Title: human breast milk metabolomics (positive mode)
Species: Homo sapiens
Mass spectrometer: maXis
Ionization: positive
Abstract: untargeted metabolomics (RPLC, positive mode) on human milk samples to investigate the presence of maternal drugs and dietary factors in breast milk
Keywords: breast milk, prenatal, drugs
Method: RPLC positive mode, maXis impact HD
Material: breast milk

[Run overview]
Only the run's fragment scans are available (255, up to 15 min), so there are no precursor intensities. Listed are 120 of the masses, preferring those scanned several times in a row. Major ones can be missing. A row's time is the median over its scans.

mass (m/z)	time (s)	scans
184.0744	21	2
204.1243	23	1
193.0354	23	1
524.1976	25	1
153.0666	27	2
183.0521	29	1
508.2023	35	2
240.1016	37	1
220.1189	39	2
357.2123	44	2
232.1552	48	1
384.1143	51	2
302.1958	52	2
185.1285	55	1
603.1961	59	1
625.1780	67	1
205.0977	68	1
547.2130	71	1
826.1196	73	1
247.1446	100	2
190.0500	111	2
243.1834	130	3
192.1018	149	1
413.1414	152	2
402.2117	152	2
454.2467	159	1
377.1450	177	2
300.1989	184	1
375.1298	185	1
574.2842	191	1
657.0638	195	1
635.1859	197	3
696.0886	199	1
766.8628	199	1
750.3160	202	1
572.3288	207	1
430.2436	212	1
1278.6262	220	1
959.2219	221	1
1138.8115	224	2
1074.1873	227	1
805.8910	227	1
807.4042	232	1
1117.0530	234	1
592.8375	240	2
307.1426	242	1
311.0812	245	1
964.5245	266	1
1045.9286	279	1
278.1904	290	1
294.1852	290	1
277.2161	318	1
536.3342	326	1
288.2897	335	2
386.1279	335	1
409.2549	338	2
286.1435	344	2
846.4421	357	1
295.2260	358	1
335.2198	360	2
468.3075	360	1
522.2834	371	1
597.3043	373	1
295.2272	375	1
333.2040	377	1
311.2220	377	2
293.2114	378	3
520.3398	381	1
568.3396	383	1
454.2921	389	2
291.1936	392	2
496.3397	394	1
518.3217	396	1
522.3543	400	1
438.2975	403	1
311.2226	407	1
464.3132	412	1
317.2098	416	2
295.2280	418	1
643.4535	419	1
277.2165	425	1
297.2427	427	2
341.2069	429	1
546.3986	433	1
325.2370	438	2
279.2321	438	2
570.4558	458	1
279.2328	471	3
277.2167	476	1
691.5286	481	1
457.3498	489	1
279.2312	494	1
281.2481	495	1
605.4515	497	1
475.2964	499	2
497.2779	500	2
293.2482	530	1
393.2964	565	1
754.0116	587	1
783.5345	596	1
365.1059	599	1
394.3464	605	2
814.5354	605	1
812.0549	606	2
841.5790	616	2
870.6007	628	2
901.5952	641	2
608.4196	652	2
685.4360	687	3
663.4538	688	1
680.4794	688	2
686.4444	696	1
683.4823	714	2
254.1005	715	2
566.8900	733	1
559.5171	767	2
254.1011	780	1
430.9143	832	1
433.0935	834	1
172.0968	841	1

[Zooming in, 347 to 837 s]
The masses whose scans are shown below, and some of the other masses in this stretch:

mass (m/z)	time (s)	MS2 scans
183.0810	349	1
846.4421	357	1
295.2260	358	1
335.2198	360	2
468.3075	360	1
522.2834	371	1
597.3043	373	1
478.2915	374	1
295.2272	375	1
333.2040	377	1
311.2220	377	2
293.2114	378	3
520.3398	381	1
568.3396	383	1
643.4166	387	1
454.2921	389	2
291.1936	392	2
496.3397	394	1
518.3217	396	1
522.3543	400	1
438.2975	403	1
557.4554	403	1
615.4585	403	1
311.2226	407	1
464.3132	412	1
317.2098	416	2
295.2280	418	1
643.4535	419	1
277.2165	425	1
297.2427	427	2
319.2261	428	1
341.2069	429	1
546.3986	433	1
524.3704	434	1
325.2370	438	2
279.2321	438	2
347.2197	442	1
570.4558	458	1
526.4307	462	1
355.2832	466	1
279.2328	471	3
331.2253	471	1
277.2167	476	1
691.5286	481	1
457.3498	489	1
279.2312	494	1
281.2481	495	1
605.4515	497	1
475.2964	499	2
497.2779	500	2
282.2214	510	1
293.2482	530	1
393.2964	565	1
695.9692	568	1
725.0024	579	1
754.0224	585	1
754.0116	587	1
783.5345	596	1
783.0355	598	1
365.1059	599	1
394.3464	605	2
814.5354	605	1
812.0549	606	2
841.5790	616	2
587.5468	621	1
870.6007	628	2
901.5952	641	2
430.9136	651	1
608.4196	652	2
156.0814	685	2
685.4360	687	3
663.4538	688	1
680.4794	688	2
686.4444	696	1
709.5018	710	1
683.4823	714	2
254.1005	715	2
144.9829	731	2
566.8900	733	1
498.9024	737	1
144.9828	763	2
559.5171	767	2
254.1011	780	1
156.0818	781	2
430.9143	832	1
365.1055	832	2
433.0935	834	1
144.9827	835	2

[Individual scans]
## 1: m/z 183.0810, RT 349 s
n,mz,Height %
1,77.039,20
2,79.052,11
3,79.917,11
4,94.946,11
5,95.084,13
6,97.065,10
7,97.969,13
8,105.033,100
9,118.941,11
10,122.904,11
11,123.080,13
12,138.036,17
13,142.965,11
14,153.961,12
Tentatively Benzophenone, O=C(c1ccccc1)c1ccccc1 (C13H10O, [M+H]+). Some main peaks are unassigned, so the spectrum may be mixed.

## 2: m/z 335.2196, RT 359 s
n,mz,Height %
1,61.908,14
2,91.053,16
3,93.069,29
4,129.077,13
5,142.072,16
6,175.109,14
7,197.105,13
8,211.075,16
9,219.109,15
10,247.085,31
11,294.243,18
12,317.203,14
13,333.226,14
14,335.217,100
Ion formula probably C18H32NaO4+. This ion alone may not settle the call. Some main peaks are unassigned, so the spectrum may be mixed.

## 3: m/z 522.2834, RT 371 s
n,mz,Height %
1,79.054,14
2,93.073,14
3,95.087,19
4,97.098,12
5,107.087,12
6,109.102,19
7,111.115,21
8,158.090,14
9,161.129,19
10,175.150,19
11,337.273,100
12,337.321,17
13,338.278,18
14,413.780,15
Ion formula probably C24H45NO9P+. Class: Glycerophospholipids.
Assigned peaks: m/z 79.054 C6H7+; m/z 107.087 C8H11+; m/z 109.102 C8H13+; m/z 175.150 C13H19+; m/z 337.273 C21H37O3+

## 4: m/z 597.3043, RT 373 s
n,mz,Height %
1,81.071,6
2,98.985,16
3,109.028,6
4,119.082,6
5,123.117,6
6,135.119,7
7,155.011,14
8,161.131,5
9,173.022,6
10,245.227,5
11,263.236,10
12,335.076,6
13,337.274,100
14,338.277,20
A weak lead: LPI 18:2, C27H49O12P, [M+H]+.
Assigned peaks: m/z 81.071 C6H9+; m/z 98.985 H4O4P+; m/z 109.028 C6H5O2+; m/z 123.117 C9H15+; m/z 245.227 C18H29+; m/z 263.236 C18H31O+; m/z 335.076 C9H20O11P+; m/z 337.274 C21H37O3+

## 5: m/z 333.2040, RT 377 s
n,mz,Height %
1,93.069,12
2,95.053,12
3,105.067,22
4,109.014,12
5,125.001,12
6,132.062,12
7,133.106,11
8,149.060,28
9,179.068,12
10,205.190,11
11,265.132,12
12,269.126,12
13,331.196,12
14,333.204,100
Ion formula C18H30NaO4+; adduct and structure open. This ion alone may not settle the call. Some main peaks are unassigned, so the spectrum may be mixed.

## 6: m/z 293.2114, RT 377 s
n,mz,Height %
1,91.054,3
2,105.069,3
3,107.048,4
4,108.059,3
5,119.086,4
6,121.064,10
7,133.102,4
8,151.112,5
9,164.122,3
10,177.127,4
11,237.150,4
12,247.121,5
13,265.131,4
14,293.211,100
Ion formula probably C18H29O3+.
Assigned peaks: m/z 91.054 C7H7+; m/z 105.069 C8H9+; m/z 107.048 C7H7O+; m/z 119.086 C9H11+; m/z 121.064 C8H9O+; m/z 133.102 C10H13+; m/z 151.112 C10H15O+; m/z 177.127 C12H17O+; m/z 237.150 C14H21O3+; m/z 293.211 precursor

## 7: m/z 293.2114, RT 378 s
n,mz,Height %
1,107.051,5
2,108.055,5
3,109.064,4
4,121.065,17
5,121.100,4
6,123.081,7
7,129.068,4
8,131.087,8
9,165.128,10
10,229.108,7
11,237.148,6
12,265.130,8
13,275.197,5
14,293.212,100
Ion formula probably C18H29O3+.

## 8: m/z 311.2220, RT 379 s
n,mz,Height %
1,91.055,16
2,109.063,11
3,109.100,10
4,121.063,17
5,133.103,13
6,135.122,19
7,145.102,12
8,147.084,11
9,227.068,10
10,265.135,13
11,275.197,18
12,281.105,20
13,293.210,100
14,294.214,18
Ion formula probably C18H31O4+.
Assigned peaks: m/z 91.055 C7H7+; m/z 109.100 C8H13+; m/z 133.103 C10H13+; m/z 145.102 C11H13+; m/z 293.210 C18H29O3+

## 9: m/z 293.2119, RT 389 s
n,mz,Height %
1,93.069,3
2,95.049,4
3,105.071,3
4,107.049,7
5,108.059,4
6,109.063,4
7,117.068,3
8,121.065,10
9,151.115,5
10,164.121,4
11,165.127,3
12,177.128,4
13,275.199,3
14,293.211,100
Ion formula probably C18H29O3+.
Assigned peaks: m/z 93.069 C7H9+; m/z 95.049 C6H7O+; m/z 105.071 C8H9+; m/z 107.049 C7H7O+; m/z 121.065 C8H9O+; m/z 165.127 C11H17O+; m/z 177.128 C12H17O+; m/z 275.199 C18H27O2+; m/z 293.211 precursor
Candidates for C18H28O3 [M+H]+, with the chance of each: FA 18:4+1O, CCC=CCC1C(=O)C=CC1CCCCCCCC(=O)O: 0.27; 8-[5-[(E)-hex-1-enyl]furan-2-yl]octanoic acid, CCCCC=Cc1ccc(CCCCCCCC(=O)O)o1: 0.04; none of these: 0.69

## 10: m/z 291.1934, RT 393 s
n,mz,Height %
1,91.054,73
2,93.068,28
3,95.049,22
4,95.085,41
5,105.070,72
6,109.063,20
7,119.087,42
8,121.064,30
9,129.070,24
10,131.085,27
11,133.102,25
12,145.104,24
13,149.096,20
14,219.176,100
Ion formula probably C18H27O3+.
Assigned peaks: m/z 91.054 C7H7+; m/z 95.049 C6H7O+; m/z 95.085 C7H11+; m/z 105.070 C8H9+; m/z 119.087 C9H11+; m/z 121.064 C8H9O+; m/z 129.070 C10H9+; m/z 131.085 C10H11+; m/z 133.102 C10H13+; m/z 149.096 C10H13O+; m/z 219.176 C15H23O+

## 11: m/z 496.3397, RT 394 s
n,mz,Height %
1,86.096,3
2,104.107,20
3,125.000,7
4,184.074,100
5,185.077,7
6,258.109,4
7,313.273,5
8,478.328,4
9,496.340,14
LPC 16:0, C24H50NO7P, [M+H]+; lysophosphatidylcholine by its class-specific fragments. The spectrum gives chain length, not branching or attachment site.
Assigned peaks: m/z 104.107 C5H14NO+; m/z 125.000 C2H6O4P+; m/z 313.273 C19H37O3+; m/z 478.328 C24H49NO6P+; m/z 496.340 precursor

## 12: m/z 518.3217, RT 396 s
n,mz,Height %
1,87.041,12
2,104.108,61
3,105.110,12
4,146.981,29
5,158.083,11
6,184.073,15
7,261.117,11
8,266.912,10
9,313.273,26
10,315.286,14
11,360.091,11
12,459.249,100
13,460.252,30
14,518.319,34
Elutes with scan 11, and together they fit one molecule, C24H50NO7P, as [M+H]+ there and [M+Na]+ here. Likely the lipid LPC 16:0 (C24H50NO7P, [M+Na]+).
Assigned peaks: m/z 104.108 C5H14NO+; m/z 146.981 C2H5NaO4P+; m/z 313.273 C19H37O3+; m/z 459.249 C21H41NaO7P+; m/z 518.319 precursor

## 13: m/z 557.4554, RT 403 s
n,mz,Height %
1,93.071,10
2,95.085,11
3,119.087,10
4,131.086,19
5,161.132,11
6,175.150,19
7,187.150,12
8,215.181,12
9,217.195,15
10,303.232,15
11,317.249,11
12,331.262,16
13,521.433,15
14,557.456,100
Ion formula probably C36H61O4+. A better scan would help confirm this.
Assigned peaks: m/z 93.071 C7H9+; m/z 95.085 C7H11+; m/z 119.087 C9H11+; m/z 131.086 C10H11+; m/z 161.132 C12H17+; m/z 175.150 C13H19+; m/z 187.150 C14H19+; m/z 215.181 C16H23+; m/z 217.195 C16H25+; m/z 303.232 C20H31O2+; m/z 317.249 C21H33O2+; m/z 331.262 C22H35O2+; m/z 521.433 C36H57O2+; m/z 557.456 precursor

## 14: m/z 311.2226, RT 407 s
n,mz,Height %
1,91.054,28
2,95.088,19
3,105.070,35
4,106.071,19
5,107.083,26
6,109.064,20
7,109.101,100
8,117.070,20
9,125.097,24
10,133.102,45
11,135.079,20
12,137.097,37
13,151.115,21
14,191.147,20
Tentatively Sterebin A, CC(=O)C=CC1C(C)(O)C(O)C(O)C2C(C)(C)CCCC21C (C18H30O4, [M+H]+).
Assigned peaks: m/z 91.054 C7H7+; m/z 105.070 C8H9+; m/z 109.064 C7H9O+; m/z 109.101 C8H13+; m/z 117.070 C9H9+; m/z 125.097 C8H13O+; m/z 133.102 C10H13+; m/z 137.097 C9H13O+
Candidates for C18H30O4 [M+H]+, with the chance of each: Sterebin A, CC(=O)C=CC1C(C)(O)C(O)C(O)C2C(C)(C)CCCC21C: 0.55; none of these: 0.45

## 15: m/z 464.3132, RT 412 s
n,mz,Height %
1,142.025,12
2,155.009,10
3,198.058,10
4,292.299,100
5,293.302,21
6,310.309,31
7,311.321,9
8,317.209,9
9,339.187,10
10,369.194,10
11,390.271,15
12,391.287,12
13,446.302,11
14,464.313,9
A weak lead: LPE O-18:2, C23H46NO6P, [M+H]+.
Assigned peaks: m/z 142.025 C2H9NO4P+; m/z 292.299 C20H38N+; m/z 310.309 C20H40NO+; m/z 317.209 C20H29O3+; m/z 446.302 C23H45NO5P+; m/z 464.313 precursor

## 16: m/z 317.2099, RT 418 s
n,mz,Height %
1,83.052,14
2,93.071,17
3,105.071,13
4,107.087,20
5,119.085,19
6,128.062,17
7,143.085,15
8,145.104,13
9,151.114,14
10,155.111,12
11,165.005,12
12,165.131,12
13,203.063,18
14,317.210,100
Ion formula C18H30NaO3+; adduct and structure open. This ion alone may not settle the call.

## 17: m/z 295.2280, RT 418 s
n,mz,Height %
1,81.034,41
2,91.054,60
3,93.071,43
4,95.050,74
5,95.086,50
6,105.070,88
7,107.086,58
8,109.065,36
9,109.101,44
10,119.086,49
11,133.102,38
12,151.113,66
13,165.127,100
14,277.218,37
A weak lead: FA 18:3;O, C18H30O3, [M+H]+.
Assigned peaks: m/z 81.034 C5H5O+; m/z 91.054 C7H7+; m/z 93.071 C7H9+; m/z 95.050 C6H7O+; m/z 95.086 C7H11+; m/z 105.070 C8H9+; m/z 107.086 C8H11+; m/z 109.065 C7H9O+; m/z 109.101 C8H13+; m/z 119.086 C9H11+; m/z 133.102 C10H13+; m/z 151.113 C10H15O+; m/z 165.127 C11H17O+; m/z 277.218 C18H29O2+

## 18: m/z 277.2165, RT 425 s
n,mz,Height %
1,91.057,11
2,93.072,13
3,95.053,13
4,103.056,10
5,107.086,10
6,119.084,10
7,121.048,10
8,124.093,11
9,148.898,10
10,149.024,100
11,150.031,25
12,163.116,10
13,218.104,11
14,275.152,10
Ion formula C18H29O2+; adduct and structure open. A better scan would help confirm this. Some main peaks are unassigned, so the spectrum may be mixed.

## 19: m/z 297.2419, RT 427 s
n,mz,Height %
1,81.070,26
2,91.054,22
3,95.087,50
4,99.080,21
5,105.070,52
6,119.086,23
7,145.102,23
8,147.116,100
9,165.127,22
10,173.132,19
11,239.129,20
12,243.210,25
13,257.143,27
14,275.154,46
C18H33O3+; most likely C18H32O3 as [M+H]+. No structure assigned.
Assigned peaks: m/z 81.070 C6H9+; m/z 91.054 C7H7+; m/z 95.087 C7H11+; m/z 99.080 C6H11O+; m/z 105.070 C8H9+; m/z 119.086 C9H11+; m/z 145.102 C11H13+; m/z 147.116 C11H15+; m/z 165.127 C11H17O+; m/z 243.210 C18H27+

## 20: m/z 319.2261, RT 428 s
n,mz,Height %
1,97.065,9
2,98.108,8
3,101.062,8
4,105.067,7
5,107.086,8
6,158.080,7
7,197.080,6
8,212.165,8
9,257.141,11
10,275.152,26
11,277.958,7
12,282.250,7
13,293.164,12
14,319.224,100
Comes out with scan 19, and the two masses fit one molecule, C18H32O3, as [M+H]+ there and [M+Na]+ here. The ion is then C18H32NaO3+.

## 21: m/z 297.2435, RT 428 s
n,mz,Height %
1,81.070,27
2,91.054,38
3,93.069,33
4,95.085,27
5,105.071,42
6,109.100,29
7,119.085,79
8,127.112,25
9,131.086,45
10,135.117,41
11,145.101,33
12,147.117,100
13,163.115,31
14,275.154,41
C18H33O3+; most likely C18H32O3 as [M+H]+. No structure assigned.
Assigned peaks: m/z 81.070 C6H9+; m/z 91.054 C7H7+; m/z 93.069 C7H9+; m/z 95.085 C7H11+; m/z 105.071 C8H9+; m/z 119.085 C9H11+; m/z 127.112 C8H15O+; m/z 131.086 C10H11+; m/z 135.117 C10H15+; m/z 145.101 C11H13+; m/z 147.117 C11H15+

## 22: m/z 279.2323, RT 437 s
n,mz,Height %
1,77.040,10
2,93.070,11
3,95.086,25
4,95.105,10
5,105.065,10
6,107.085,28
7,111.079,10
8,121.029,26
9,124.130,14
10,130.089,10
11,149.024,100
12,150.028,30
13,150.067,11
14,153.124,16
Ion formula probably C18H31O2+. Some main peaks are unassigned, so the spectrum may be mixed.

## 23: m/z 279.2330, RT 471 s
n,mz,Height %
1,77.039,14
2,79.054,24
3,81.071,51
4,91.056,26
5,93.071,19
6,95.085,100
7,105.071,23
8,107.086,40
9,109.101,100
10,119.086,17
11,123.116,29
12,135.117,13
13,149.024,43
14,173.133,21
Likely the lipid FA 18:3 (C18H30O2, [M+H]+).
Assigned peaks: m/z 77.039 C6H5+; m/z 79.054 C6H7+; m/z 81.071 C6H9+; m/z 91.056 C7H7+; m/z 93.071 C7H9+; m/z 95.085 C7H11+; m/z 105.071 C8H9+; m/z 107.086 C8H11+; m/z 109.101 C8H13+; m/z 119.086 C9H11+; m/z 123.116 C9H15+; m/z 135.117 C10H15+

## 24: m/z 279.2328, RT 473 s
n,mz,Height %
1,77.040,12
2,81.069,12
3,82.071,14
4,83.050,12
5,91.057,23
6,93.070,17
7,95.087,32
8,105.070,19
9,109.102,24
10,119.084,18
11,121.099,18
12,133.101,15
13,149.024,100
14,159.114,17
Ion formula probably C18H31O2+. Some main peaks are unassigned, so the spectrum may be mixed.

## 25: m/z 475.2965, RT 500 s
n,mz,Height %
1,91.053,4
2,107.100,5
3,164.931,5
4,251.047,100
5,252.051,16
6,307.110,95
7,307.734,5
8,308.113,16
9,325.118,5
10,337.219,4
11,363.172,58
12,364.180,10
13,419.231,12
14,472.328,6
Tentatively bis(2,4-ditert-butylphenyl) hydrogen phosphate, CC(C)(C)c1ccc(OP(=O)(O)Oc2ccc(C(C)(C)C)cc2C(C)(C)C)c(C(C)(C)C)c1 (C28H43O4P, [M+H]+). Class: Organic phosphoric acids and derivatives.
Assigned peaks: m/z 91.053 C7H7+; m/z 307.110 C16H20O4P+; m/z 363.172 C20H28O4P+
Candidates for C28H43O4P [M+H]+, with the chance of each: bis(2,4-ditert-butylphenyl) hydrogen phosphate, CC(C)(C)c1ccc(OP(=O)(O)Oc2ccc(C(C)(C)C)cc2C(C)(C)C)c(C(C)(C)C)c1: 0.68; none of these: 0.32

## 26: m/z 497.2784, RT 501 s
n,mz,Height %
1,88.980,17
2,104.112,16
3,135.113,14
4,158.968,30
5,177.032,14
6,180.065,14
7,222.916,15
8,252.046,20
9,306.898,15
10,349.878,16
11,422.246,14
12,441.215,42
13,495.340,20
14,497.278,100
Appears at about the same time as scan 25, and together they fit one molecule, C28H43O4P, as [M+H]+ there and [M+Na]+ here. That would make the ion C28H43NaO4P+.

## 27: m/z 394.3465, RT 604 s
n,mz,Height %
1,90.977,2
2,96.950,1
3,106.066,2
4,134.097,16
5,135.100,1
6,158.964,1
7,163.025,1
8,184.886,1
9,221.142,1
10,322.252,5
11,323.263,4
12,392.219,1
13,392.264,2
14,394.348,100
Tentatively DODPA, CC(C)(C)CC(C)(C)c1ccc(Nc2ccc(C(C)(C)CC(C)(C)C)cc2)cc1 (C28H43N, [M+H]+). Class: Benzene and substituted derivatives.
Assigned peaks: m/z 106.066 C7H8N+; m/z 134.097 C9H12N+; m/z 322.252 C23H32N+; m/z 394.348 precursor
Candidates for C28H43N [M+H]+, with the chance of each: DODPA, CC(C)(C)CC(C)(C)c1ccc(Nc2ccc(C(C)(C)CC(C)(C)C)cc2)cc1: 0.53; CCC(C)CC(C)(C)c1ccc(Nc2ccc(C(C)(C)CC(C)(C)C)cc2)cc1: 0.06; none of these: 0.41

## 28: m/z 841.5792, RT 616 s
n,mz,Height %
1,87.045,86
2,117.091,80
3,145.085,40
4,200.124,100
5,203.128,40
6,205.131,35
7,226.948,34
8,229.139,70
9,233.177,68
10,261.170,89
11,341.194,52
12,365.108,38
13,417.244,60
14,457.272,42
Small ions: 87.045 C4H7O2+. Formula: undetermined. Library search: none.

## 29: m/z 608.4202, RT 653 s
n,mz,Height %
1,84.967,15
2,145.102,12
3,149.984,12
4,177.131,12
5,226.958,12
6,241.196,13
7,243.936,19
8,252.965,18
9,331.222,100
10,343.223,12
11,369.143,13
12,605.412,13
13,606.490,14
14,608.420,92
Small ions: 145.102 C11H13+. Formula: undetermined. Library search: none.

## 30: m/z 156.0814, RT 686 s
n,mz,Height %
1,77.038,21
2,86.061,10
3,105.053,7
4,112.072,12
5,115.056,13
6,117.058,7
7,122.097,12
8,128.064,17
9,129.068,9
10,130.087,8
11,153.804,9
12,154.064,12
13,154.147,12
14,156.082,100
Ion formula C11H10N+; adduct and structure open.

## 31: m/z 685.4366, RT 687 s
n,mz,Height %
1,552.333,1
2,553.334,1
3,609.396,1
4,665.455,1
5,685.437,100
Ion formula probably C42H63NaO4P+. This ion alone may not settle the call.

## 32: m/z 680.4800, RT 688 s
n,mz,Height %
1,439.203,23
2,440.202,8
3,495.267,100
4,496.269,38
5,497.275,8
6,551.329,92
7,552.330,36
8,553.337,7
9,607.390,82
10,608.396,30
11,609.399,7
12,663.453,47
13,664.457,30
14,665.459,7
Ion formula probably C42H67NO4P+. Class: Organic phosphoric acids and derivatives.
Assigned peaks: m/z 439.203 C26H32O4P+; m/z 440.202 C25H31NO4P+; m/z 495.267 C30H40O4P+; m/z 551.329 C34H48O4P+; m/z 607.390 C38H56O4P+; m/z 663.453 C42H64O4P+

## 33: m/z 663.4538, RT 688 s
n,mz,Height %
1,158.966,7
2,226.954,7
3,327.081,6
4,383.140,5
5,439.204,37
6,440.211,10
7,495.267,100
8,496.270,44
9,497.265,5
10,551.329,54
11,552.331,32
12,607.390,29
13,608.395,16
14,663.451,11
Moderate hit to Tris(2,4-di-tert-butylphenyl)phosphate, CC(C)(C)c1ccc(OP(=O)(Oc2ccc(C(C)(C)C)cc2C(C)(C)C)Oc2ccc(C(C)(C)C)cc2C(C)(C)C)c(C(C)(C)C)c1; C42H63O4P as [M+H]+. The formula is firmer than the structure.
Assigned peaks: m/z 383.140 C22H24O4P+; m/z 439.204 C26H32O4P+; m/z 495.267 C30H40O4P+; m/z 551.329 C34H48O4P+; m/z 607.390 C38H56O4P+; m/z 663.451 precursor

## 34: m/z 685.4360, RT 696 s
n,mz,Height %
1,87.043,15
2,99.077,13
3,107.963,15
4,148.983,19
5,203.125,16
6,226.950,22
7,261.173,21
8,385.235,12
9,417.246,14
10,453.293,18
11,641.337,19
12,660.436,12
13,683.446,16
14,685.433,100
Elutes with scan 33, and together they fit one molecule, C42H63O4P, as [M+H]+ there and [M+Na]+ here. So this ion is probably C42H63NaO4P+.

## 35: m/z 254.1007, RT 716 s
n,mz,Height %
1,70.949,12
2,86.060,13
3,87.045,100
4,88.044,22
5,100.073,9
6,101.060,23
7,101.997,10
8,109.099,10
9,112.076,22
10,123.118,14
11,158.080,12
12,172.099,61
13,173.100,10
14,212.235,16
C10H17NNaO5+; most likely C10H17NO5 as [M+Na]+. No structure assigned. Class: Carboxylic acids and derivatives. A better scan would help confirm this.
Assigned peaks: m/z 86.060 C4H8NO+; m/z 87.045 C4H7O2+; m/z 101.060 C5H9O2+; m/z 112.076 C6H10NO+; m/z 123.118 C9H15+
Candidates for C10H17NO5 [M+Na]+, with the chance of each: 2-[acetyl(2-acetyloxyethyl)amino]ethyl acetate, CC(=O)OCCN(CCOC(C)=O)C(C)=O: 0.37; none of these: 0.63

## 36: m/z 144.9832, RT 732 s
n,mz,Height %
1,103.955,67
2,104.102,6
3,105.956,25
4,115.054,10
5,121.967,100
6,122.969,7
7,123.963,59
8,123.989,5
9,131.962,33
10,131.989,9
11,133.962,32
Likely inorganic or metal-containing ion.

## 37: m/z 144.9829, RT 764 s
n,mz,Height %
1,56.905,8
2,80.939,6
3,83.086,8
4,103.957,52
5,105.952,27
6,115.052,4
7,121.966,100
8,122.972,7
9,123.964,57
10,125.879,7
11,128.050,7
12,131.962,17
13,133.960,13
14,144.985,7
Likely inorganic or metal-containing ion.

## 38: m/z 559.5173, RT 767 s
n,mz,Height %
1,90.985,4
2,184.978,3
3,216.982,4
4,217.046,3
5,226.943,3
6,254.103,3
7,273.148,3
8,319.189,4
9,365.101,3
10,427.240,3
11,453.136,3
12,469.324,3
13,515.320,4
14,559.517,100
Ion formula probably C34H68N2NaO2+. This ion alone may not settle the call.

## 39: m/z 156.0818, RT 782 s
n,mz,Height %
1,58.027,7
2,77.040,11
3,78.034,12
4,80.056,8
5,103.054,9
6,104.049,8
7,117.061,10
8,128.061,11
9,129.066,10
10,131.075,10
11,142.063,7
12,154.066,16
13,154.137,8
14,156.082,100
C11H10N+; most likely C11H9N as [M+H]+. No structure assigned.

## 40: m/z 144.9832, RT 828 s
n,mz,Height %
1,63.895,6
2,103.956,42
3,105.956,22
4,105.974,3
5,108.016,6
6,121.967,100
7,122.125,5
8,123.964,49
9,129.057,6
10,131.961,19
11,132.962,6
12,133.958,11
Likely inorganic or metal-containing ion.

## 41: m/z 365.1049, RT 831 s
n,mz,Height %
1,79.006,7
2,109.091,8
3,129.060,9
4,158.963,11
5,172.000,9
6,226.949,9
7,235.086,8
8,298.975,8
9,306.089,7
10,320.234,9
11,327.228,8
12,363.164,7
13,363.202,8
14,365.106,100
Ion formula probably C12H22NaO11+. A better scan would help confirm this.

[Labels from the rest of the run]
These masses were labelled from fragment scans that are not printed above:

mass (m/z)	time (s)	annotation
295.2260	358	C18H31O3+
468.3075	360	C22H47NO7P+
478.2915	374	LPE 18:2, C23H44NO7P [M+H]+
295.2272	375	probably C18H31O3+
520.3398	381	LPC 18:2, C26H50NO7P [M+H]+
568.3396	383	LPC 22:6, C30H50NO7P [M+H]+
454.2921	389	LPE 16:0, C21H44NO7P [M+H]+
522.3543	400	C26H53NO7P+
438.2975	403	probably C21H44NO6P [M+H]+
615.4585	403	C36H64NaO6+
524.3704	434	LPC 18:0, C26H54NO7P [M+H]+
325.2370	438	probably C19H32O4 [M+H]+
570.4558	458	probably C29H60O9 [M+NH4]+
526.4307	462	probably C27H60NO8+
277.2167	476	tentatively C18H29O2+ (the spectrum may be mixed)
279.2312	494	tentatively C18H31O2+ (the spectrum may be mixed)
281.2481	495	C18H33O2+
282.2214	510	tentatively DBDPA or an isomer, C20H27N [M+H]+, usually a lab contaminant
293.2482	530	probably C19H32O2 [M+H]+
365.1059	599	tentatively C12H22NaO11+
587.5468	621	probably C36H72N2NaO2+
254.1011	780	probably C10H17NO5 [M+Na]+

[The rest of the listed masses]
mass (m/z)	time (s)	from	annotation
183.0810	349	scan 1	tentatively Benzophenone, C13H10O [M+H]+ (the spectrum may be mixed), usually a lab contaminant
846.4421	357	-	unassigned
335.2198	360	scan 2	tentatively C18H32NaO4+ (the spectrum may be mixed)
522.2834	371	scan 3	tentatively C24H45NO9P+
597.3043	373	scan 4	tentatively LPI 18:2, C27H49O12P [M+H]+
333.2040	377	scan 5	probably C18H30NaO4+ (the spectrum may be mixed)
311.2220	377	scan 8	tentatively C18H31O4+
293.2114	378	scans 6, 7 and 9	tentatively C18H29O3+
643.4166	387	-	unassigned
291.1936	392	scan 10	tentatively C18H27O3+
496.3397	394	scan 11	LPC 16:0, C24H50NO7P [M+H]+
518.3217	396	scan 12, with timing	probably [M+Na]+ of the molecule that gives 496.3397 (LPC 16:0)
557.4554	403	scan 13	tentatively C36H61O4+
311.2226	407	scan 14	tentatively Sterebin A, C18H30O4 [M+H]+
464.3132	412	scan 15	tentatively LPE O-18:2, C23H46NO6P [M+H]+
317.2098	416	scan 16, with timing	probably [M+Na]+ of the molecule that gives 295.2280 (tentatively FA 18:3;O)
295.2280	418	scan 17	tentatively FA 18:3;O, C18H30O3 [M+H]+
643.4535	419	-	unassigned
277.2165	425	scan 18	probably C18H29O2+ (the spectrum may be mixed)
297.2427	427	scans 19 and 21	probably C18H32O3 [M+H]+
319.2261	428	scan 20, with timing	probably [M+Na]+ of the molecule that gives 297.2427 (C18H32O3)
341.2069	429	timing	probably [M+2Na-H]+ of the molecule that gives 297.2427 (C18H32O3)
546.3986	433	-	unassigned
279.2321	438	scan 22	tentatively C18H31O2+ (the spectrum may be mixed)
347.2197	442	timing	probably [M+Na]+ of the molecule that gives 325.2370 (C19H32O4)
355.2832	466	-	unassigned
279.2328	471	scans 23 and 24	likely FA 18:3, C18H30O2 [M+H]+
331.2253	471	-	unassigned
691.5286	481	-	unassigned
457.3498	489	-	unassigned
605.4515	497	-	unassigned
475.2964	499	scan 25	tentatively bis(2,4-ditert-butylphenyl) hydrogen phosphate, C28H43O4P [M+H]+, usually a lab contaminant
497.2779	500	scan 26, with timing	probably [M+Na]+ of the molecule that gives 475.2964 (C28H43O4P), usually a lab contaminant
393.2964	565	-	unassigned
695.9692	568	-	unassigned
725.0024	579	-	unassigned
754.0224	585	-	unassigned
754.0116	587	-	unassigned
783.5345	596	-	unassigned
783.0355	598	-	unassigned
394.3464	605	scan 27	tentatively DODPA, C28H43N [M+H]+, usually a lab contaminant
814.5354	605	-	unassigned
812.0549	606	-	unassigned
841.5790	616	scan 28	unassigned
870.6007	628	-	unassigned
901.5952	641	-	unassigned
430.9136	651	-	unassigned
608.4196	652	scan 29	unassigned
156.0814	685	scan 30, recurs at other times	probably C11H10N+ (perhaps background, or a peak's tail)
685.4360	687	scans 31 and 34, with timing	probably [M+Na]+ of the molecule that gives 663.4538 (tentatively Tris(2,4-di-tert-butylphenyl)phosphate or an isomer), usually a lab contaminant
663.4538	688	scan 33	tentatively Tris(2,4-di-tert-butylphenyl)phosphate or an isomer, C42H63O4P [M+H]+, usually a lab contaminant
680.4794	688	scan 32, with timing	probably [M+NH4]+ of the molecule that gives 663.4538 (tentatively Tris(2,4-di-tert-butylphenyl)phosphate or an isomer), usually a lab contaminant
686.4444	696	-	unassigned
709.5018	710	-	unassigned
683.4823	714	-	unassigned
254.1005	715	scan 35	probably C10H17NO5 [M+Na]+
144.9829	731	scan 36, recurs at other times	probably an inorganic or metal-containing ion (perhaps background, or a peak's tail)
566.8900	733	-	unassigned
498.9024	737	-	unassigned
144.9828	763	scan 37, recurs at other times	probably an inorganic or metal-containing ion (perhaps background, or a peak's tail)
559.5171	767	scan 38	tentatively C34H68N2NaO2+
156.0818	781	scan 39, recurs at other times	probably C11H9N [M+H]+ (perhaps background, or a peak's tail)
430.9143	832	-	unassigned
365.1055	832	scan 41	tentatively C12H22NaO11+
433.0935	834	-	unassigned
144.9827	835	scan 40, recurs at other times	probably an inorganic or metal-containing ion (perhaps background, or a peak's tail)

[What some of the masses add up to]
- At 394 s, 2 masses probably come from one molecule, LPC 16:0 (C24H50NO7P): 496.3397 [M+H]+ and 518.3217 [M+Na]+.
- At 418 s, 2 masses probably come from one molecule, tentatively FA 18:3;O (C18H30O3): 295.2280 [M+H]+ and 317.2098 [M+Na]+.
- At 427 s, 3 masses probably come from one molecule, C18H32O3: 297.2427 [M+H]+, 319.2261 [M+Na]+ and 341.2069 [M+2Na-H]+.
- At 438 s, 2 masses probably come from one molecule, C19H32O4: 325.2370 [M+H]+ and 347.2197 [M+Na]+.
- At 499 s, 2 masses probably come from one molecule, tentatively bis(2,4-ditert-butylphenyl) hydrogen phosphate (C28H43O4P), usually a lab contaminant: 475.2964 [M+H]+ and 497.2779 [M+Na]+.
- At 688 s, 3 masses probably come from one molecule, tentatively Tris(2,4-di-tert-butylphenyl)phosphate or an isomer (C42H63O4P), usually a lab contaminant: 663.4538 [M+H]+, 685.4360 [M+Na]+ and 680.4794 [M+NH4]+.